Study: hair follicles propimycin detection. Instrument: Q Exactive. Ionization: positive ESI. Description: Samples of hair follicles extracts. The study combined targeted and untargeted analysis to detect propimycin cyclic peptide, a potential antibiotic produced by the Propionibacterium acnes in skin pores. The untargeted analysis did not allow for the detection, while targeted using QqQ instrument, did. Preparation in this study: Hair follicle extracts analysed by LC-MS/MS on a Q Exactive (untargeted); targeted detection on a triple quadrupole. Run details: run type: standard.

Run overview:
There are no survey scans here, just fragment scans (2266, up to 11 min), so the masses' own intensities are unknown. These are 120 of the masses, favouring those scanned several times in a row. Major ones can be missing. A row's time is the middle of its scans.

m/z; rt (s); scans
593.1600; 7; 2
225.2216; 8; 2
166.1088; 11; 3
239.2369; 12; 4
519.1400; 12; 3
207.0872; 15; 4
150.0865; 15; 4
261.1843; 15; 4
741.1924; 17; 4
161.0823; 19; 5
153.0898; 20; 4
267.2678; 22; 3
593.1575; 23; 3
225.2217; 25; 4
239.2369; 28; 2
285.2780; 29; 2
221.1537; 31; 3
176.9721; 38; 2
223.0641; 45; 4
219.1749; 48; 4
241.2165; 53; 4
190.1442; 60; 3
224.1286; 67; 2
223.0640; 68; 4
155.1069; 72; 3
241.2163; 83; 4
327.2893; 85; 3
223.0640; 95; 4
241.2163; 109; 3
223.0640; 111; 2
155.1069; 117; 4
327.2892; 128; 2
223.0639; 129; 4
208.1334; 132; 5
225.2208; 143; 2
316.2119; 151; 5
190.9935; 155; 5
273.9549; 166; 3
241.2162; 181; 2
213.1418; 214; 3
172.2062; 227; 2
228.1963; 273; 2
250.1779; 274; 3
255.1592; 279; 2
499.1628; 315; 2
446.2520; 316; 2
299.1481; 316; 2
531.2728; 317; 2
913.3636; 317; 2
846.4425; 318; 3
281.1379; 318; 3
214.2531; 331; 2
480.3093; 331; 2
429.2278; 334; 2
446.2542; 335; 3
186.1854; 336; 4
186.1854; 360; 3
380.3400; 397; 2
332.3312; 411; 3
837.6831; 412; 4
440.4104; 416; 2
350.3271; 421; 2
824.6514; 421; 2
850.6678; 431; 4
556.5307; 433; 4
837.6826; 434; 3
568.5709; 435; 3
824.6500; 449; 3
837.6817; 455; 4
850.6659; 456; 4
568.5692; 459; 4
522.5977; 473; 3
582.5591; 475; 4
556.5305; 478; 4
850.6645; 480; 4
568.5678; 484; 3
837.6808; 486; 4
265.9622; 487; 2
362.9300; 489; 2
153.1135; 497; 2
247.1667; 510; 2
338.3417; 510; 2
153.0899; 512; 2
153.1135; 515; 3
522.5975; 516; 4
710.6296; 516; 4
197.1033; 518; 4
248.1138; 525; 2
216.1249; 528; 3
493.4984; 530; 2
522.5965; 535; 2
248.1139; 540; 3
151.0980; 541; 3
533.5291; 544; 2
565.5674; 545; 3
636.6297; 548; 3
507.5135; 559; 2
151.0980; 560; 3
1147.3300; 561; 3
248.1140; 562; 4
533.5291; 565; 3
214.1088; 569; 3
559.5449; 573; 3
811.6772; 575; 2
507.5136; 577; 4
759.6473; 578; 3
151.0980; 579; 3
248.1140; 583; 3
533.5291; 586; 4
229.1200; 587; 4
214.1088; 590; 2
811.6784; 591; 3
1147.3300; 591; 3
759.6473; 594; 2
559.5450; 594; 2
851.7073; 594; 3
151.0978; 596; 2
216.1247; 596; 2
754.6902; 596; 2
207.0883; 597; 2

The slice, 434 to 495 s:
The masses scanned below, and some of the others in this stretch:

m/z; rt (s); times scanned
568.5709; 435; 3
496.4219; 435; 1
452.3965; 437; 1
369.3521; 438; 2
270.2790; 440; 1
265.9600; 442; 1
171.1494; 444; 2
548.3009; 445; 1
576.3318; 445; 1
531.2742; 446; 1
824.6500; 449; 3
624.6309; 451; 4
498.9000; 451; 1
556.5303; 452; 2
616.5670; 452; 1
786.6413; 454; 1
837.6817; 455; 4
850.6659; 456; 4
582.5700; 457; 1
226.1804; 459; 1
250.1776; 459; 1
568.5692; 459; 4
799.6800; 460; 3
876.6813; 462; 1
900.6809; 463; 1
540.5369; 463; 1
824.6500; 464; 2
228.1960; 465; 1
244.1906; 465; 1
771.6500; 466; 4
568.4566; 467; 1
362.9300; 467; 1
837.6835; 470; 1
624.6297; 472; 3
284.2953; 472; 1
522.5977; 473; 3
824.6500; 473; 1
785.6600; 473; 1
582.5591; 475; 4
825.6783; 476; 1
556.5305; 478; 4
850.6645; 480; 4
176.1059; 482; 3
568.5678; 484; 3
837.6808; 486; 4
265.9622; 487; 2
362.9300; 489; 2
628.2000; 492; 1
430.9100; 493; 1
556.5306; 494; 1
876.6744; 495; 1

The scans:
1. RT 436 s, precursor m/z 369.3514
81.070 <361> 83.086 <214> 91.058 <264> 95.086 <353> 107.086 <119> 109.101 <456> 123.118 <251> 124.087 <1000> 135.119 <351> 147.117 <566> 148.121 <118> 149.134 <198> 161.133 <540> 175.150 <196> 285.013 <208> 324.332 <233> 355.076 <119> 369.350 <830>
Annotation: Best ion formula, uncertain: C27H45+. This scan alone may not settle the call. Confidence 0.80.
Peak assignments: 369.350 C27H45+ precursor; 161.133 C12H17+; 147.117 C11H15+; 123.118 C9H15+; 109.101 C8H13+; 107.086 C8H11+; 95.086 C7H11+; 83.086 C6H11+; 81.070 C6H9+

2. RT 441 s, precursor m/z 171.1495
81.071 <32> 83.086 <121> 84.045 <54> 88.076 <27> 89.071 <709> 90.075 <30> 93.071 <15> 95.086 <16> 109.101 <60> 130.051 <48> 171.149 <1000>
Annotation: Likely formula C9H18N2O ([M+H]+, ion C9H19N2O+). Confidence 0.87.
Candidates for C9H18N2O [M+H]+, with the chance of each: 3-Cyclohexyl-1,1-dimethylurea, CN(C)C(=O)NC1CCCCC1 0.12; 1-Cyclohexyl-3-ethylurea, CCNC(=O)NC1CCCCC1 0.05; other 0.83
Peak assignments: 171.149 C9H19N2O+ precursor; 109.101 C8H13+; 89.071 C3H9N2O+; 84.045 C4H6NO+; 83.086 C6H11+; 81.071 C6H9+

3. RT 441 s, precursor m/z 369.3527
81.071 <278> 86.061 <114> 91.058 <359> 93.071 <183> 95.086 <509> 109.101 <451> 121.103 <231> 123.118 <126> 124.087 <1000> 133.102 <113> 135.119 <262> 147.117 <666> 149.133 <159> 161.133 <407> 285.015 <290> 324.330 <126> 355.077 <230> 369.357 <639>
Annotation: Ion formula C27H45+; adduct and structure open. Confidence 0.94. Class: Steroids and steroid derivatives.
Peak assignments: 161.133 C12H17+; 149.133 C11H17+; 147.117 C11H15+; 133.102 C10H13+; 123.118 C9H15+; 109.101 C8H13+; 95.086 C7H11+; 93.071 C7H9+; 81.071 C6H9+

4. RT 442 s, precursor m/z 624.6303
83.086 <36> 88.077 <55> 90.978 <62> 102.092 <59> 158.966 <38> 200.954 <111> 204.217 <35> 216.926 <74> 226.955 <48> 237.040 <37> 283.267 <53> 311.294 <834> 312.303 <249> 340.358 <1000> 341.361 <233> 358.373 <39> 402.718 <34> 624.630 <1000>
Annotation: Tentatively 2-[2-hydroxyethyl(octadecyl)amino]ethyl octadecanoate, CCCCCCCCCCCCCCCCCCN(CCO)CCOC(=O)CCCCCCCCCCCCCCCCC or a related isomer (C40H81NO3, [M+H]+). Confidence 0.69. Class: Fatty Acyls.
Peak assignments: 624.630 C40H82NO3+ precursor; 340.358 C22H46NO+; 311.294 C20H39O2+; 102.092 C5H12NO+; 88.077 C4H10NO+

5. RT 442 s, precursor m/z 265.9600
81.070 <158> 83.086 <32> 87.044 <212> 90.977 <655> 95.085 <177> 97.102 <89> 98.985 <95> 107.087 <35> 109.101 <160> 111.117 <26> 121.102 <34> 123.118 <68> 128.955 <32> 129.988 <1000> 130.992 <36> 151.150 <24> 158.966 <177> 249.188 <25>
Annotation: Likely inorganic or metal-containing ion. Confidence 0.80.

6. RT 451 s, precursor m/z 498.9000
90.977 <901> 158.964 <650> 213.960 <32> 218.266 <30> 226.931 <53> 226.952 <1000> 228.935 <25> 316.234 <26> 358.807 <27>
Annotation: Likely salt cluster ion. Confidence 0.96.

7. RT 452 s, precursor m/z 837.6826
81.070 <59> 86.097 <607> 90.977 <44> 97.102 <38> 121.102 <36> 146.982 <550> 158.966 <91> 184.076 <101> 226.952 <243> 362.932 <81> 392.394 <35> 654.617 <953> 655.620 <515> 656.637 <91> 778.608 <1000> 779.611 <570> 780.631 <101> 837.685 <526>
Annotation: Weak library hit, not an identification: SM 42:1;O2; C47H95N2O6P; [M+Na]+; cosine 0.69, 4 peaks. No confident formula. Mass differences fit C3H9N to 778.608. Low-mass fragments fit 86.097 C5H12N+, 81.070 C6H9+.

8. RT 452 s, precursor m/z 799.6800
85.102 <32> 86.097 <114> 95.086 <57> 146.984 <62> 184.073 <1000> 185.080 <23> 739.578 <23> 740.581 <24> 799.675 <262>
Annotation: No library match. No confident formula. Low-mass fragments fit 95.086 C7H11+, 86.097 C5H12N+.

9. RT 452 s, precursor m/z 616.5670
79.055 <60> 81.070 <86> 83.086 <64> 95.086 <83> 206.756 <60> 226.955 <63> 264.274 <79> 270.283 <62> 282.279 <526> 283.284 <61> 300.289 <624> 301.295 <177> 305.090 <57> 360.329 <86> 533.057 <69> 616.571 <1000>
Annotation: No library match. Tentative formulas, best first: C40H74NO3+ 0.74. If C40H74NO3+: fragments: 360.329 C24H42NO+, 300.289 C18H38NO2+, 282.279 C18H36NO+, 95.086 C7H11+, 83.086 C6H11+, 81.070 C6H9+, 79.055 C6H7+.

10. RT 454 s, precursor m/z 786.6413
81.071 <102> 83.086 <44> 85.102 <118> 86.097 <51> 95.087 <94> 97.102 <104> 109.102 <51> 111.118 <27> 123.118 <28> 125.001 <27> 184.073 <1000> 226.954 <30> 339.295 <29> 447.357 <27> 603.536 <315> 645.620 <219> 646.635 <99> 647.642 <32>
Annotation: Best ion formula, uncertain: C45H89NO7P+. Confidence 0.75. Class: Glycerophospholipids.
Peak assignments: 645.620 C43H81O3+; 603.536 C39H71O4+; 184.073 C5H15NO4P+; 109.102 C8H13+; 97.102 C7H13+; 95.087 C7H11+; 86.097 C5H12N+; 85.102 C6H13+; 83.086 C6H11+; 81.071 C6H9+

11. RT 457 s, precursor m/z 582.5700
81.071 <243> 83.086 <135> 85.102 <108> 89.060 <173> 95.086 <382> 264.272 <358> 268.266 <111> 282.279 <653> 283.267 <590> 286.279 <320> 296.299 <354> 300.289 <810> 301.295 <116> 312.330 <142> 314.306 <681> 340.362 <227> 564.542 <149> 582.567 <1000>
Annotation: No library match. No confident formula. Low-mass fragments fit 95.086 C7H11+, 89.060 C4H9O2+, 85.102 C6H13+, 83.086 C6H11+, 81.071 C6H9+.

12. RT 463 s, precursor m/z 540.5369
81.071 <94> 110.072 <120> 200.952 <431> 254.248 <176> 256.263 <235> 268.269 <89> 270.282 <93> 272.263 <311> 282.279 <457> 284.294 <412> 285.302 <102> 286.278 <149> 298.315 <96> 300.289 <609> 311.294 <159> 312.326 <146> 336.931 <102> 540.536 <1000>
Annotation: Best ion formula, uncertain: C34H70NO3+. This scan alone may not settle the call. Confidence 0.55.
Peak assignments: 540.536 C34H70NO3+ precursor; 312.326 C20H42NO+; 311.294 C20H39O2+; 300.289 C18H38NO2+; 284.294 C18H38NO+; 282.279 C18H36NO+; 256.263 C16H34NO+; 254.248 C16H32NO+; 81.071 C6H9+

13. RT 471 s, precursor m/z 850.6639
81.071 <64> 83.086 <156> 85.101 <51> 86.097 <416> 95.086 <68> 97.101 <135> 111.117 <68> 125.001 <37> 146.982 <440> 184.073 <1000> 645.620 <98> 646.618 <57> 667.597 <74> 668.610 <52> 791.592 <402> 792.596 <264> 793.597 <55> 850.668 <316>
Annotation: Tentatively the lipid PC O-42:5 (C50H92NO7P, [M+H]+). Confidence 0.69.
Peak assignments: 850.668 C50H93NO7P+ precursor; 792.596 C46H83NO7P+; 791.592 C47H84O7P+; 645.620 C43H81O3+; 184.073 C5H15NO4P+; 111.117 C8H15+; 97.101 C7H13+; 95.086 C7H11+; 86.097 C5H12N+; 85.101 C6H13+; 83.086 C6H11+; 81.071 C6H9+

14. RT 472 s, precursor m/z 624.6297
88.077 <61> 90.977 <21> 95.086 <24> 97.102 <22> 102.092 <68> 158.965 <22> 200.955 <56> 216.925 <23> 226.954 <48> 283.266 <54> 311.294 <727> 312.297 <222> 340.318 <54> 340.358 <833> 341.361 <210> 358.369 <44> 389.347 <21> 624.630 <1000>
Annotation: Tentatively 2-[2-hydroxyethyl(octadecyl)amino]ethyl octadecanoate, CCCCCCCCCCCCCCCCCCN(CCO)CCOC(=O)CCCCCCCCCCCCCCCCC or a related isomer (C40H81NO3, [M+H]+). Confidence 0.69.
Peak assignments: 624.630 C40H82NO3+ precursor; 358.369 C22H48NO2+; 340.358 C22H46NO+; 311.294 C20H39O2+; 283.266 C18H35O2+; 102.092 C5H12NO+; 88.077 C4H10NO+

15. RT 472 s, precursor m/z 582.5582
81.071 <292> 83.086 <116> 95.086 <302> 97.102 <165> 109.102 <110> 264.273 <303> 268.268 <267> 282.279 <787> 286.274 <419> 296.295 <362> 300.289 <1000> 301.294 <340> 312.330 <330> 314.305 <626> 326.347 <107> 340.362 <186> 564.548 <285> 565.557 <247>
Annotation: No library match. Tentative formulas, best first: C35H72N3O3+ 0.09. Mass differences fit H2O to 564.548. Low-mass fragments fit 109.102 C8H13+, 97.102 C7H13+, 95.086 C7H11+, 83.086 C6H11+, 81.071 C6H9+.

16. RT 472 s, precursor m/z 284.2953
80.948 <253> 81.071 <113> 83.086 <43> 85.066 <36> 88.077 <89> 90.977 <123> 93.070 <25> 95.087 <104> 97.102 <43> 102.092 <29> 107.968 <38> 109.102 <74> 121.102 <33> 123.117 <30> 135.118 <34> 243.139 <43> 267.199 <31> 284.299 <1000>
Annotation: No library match. No confident formula. Low-mass fragments fit 102.092 C5H12NO+, 97.102 C7H13+, 88.077 C4H10NO+, 85.066 C5H9O+, 83.086 C6H11+, 81.071 C6H9+.

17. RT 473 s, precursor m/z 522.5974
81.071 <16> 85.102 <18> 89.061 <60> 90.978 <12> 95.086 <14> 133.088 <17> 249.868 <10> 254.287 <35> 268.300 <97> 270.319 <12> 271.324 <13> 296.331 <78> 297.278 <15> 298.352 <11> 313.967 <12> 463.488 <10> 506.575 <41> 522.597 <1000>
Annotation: Ion formula C36H76N+; adduct and structure open.

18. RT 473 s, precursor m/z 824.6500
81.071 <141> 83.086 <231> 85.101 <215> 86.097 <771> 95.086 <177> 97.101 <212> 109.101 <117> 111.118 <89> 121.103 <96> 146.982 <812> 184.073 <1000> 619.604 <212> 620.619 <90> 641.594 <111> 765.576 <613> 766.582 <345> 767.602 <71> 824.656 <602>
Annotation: Tentatively the lipid PC O-40:4 (C48H90NO7P, [M+H]+). Another ion of the same compound would help confirm this. Confidence 0.62.
Peak assignments: 824.656 C48H91NO7P+ precursor; 765.576 C45H82O7P+; 619.604 C41H79O3+; 184.073 C5H15NO4P+; 111.118 C8H15+; 109.101 C8H13+; 97.101 C7H13+; 95.086 C7H11+; 86.097 C5H12N+; 85.101 C6H13+; 83.086 C6H11+; 81.071 C6H9+

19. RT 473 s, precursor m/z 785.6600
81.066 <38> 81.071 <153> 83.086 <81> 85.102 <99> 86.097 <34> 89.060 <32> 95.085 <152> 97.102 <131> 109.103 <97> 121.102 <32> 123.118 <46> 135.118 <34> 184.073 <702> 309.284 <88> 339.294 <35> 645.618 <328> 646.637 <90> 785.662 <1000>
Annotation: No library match. No confident formula. Low-mass fragments fit 123.118 C9H15+, 109.103 C8H13+, 97.102 C7H13+, 95.085 C7H11+, 85.102 C6H13+, 83.086 C6H11+, 81.071 C6H9+.

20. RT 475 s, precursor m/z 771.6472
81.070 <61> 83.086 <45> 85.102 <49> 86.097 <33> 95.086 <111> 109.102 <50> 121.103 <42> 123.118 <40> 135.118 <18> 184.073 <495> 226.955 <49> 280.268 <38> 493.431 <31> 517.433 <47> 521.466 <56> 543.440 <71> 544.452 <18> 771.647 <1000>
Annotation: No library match. No confident formula. Low-mass fragments fit 109.102 C8H13+, 95.086 C7H11+, 86.097 C5H12N+, 85.102 C6H13+, 83.086 C6H11+, 81.070 C6H9+.

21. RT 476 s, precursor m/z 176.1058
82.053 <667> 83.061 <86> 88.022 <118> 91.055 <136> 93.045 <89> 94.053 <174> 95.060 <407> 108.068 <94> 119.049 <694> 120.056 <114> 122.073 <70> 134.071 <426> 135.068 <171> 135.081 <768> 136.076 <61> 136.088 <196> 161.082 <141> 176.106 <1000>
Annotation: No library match. No confident formula. Low-mass fragments fit 83.061 C4H7N2+.

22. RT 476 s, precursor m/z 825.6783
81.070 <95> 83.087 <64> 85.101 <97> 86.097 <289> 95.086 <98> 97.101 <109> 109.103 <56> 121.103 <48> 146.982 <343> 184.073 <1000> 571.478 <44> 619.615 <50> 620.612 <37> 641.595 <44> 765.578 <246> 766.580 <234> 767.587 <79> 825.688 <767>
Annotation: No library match. No confident formula. Low-mass fragments fit 109.103 C8H13+, 97.101 C7H13+, 95.086 C7H11+, 86.097 C5H12N+, 85.101 C6H13+, 83.087 C6H11+, 81.070 C6H9+.

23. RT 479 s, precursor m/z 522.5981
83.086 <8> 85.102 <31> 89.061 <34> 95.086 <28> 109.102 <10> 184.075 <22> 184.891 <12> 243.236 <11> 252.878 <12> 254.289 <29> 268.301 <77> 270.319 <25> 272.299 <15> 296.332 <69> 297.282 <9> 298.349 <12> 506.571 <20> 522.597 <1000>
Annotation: Best ion formula, uncertain: C36H76N+. This scan alone may not settle the call.

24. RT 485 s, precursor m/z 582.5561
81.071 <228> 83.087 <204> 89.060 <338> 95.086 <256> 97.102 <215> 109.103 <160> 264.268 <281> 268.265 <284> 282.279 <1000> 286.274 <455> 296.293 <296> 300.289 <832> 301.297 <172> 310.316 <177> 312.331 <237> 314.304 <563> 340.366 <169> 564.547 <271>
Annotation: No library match. Tentative formulas, best first: C35H72N3O3+ 0.10. Mass differences fit H2O to 564.547. Low-mass fragments fit 109.103 C8H13+, 97.102 C7H13+, 95.086 C7H11+, 89.060 C4H9O2+, 83.087 C6H11+, 81.071 C6H9+.

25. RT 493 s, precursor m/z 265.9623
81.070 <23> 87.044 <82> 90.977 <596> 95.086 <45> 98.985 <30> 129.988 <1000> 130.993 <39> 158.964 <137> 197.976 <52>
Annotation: Likely inorganic or metal-containing ion. Confidence 0.80.

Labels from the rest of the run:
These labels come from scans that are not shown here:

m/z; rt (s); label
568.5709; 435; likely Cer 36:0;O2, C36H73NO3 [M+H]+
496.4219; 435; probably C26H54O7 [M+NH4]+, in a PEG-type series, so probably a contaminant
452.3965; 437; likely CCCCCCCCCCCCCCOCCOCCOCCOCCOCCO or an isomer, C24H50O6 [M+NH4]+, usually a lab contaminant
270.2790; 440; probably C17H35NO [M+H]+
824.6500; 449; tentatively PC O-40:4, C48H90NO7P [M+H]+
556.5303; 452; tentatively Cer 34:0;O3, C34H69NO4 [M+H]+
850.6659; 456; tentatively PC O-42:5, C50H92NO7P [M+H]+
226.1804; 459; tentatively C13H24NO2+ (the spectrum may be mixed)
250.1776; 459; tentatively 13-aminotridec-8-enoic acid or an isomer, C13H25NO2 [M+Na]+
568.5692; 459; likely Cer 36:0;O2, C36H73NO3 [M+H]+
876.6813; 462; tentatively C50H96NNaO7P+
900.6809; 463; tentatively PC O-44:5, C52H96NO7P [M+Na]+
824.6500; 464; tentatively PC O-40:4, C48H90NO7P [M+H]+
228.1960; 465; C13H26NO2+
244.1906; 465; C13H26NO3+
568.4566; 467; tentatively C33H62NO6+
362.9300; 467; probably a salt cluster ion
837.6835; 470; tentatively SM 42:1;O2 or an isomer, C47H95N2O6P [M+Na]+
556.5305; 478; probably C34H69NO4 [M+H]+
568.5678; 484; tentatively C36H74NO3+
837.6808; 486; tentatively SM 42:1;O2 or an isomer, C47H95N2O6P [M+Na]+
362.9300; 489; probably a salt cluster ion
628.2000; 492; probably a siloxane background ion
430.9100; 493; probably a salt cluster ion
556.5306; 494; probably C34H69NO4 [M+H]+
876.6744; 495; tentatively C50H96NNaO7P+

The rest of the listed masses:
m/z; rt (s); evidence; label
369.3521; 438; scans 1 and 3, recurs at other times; tentatively C27H45+ (perhaps background, or a peak's tail)
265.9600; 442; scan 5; probably an inorganic or metal-containing ion
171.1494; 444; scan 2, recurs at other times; probably C9H18N2O [M+H]+ (perhaps background, or a peak's tail)
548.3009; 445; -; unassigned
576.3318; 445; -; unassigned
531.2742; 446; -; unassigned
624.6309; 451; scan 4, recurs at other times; tentatively 2-[2-hydroxyethyl(octadecyl)amino]ethyl octadecanoate or an isomer, C40H81NO3 [M+H]+, usually a lab contaminant (perhaps background, or a peak's tail)
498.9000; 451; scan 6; probably a salt cluster ion
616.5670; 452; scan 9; unassigned
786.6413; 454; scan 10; tentatively C45H89NO7P+
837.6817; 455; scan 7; unassigned
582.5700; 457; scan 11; unassigned
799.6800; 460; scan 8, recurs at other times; unassigned (perhaps background, or a peak's tail)
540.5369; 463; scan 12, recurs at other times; tentatively C34H70NO3+ (perhaps background, or a peak's tail)
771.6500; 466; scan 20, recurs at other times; unassigned (perhaps background, or a peak's tail)
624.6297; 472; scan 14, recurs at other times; tentatively 2-[2-hydroxyethyl(octadecyl)amino]ethyl octadecanoate or an isomer, C40H81NO3 [M+H]+, usually a lab contaminant (perhaps background, or a peak's tail)
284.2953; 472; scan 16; unassigned
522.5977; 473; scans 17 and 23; probably C36H76N+
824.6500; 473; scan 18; tentatively PC O-40:4, C48H90NO7P [M+H]+
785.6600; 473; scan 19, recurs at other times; unassigned (perhaps background, or a peak's tail)
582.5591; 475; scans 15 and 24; unassigned
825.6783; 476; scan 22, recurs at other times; unassigned (perhaps background, or a peak's tail)
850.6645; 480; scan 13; tentatively PC O-42:5, C50H92NO7P [M+H]+
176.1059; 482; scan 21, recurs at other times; unassigned (perhaps background, or a peak's tail)
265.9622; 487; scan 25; probably an inorganic or metal-containing ion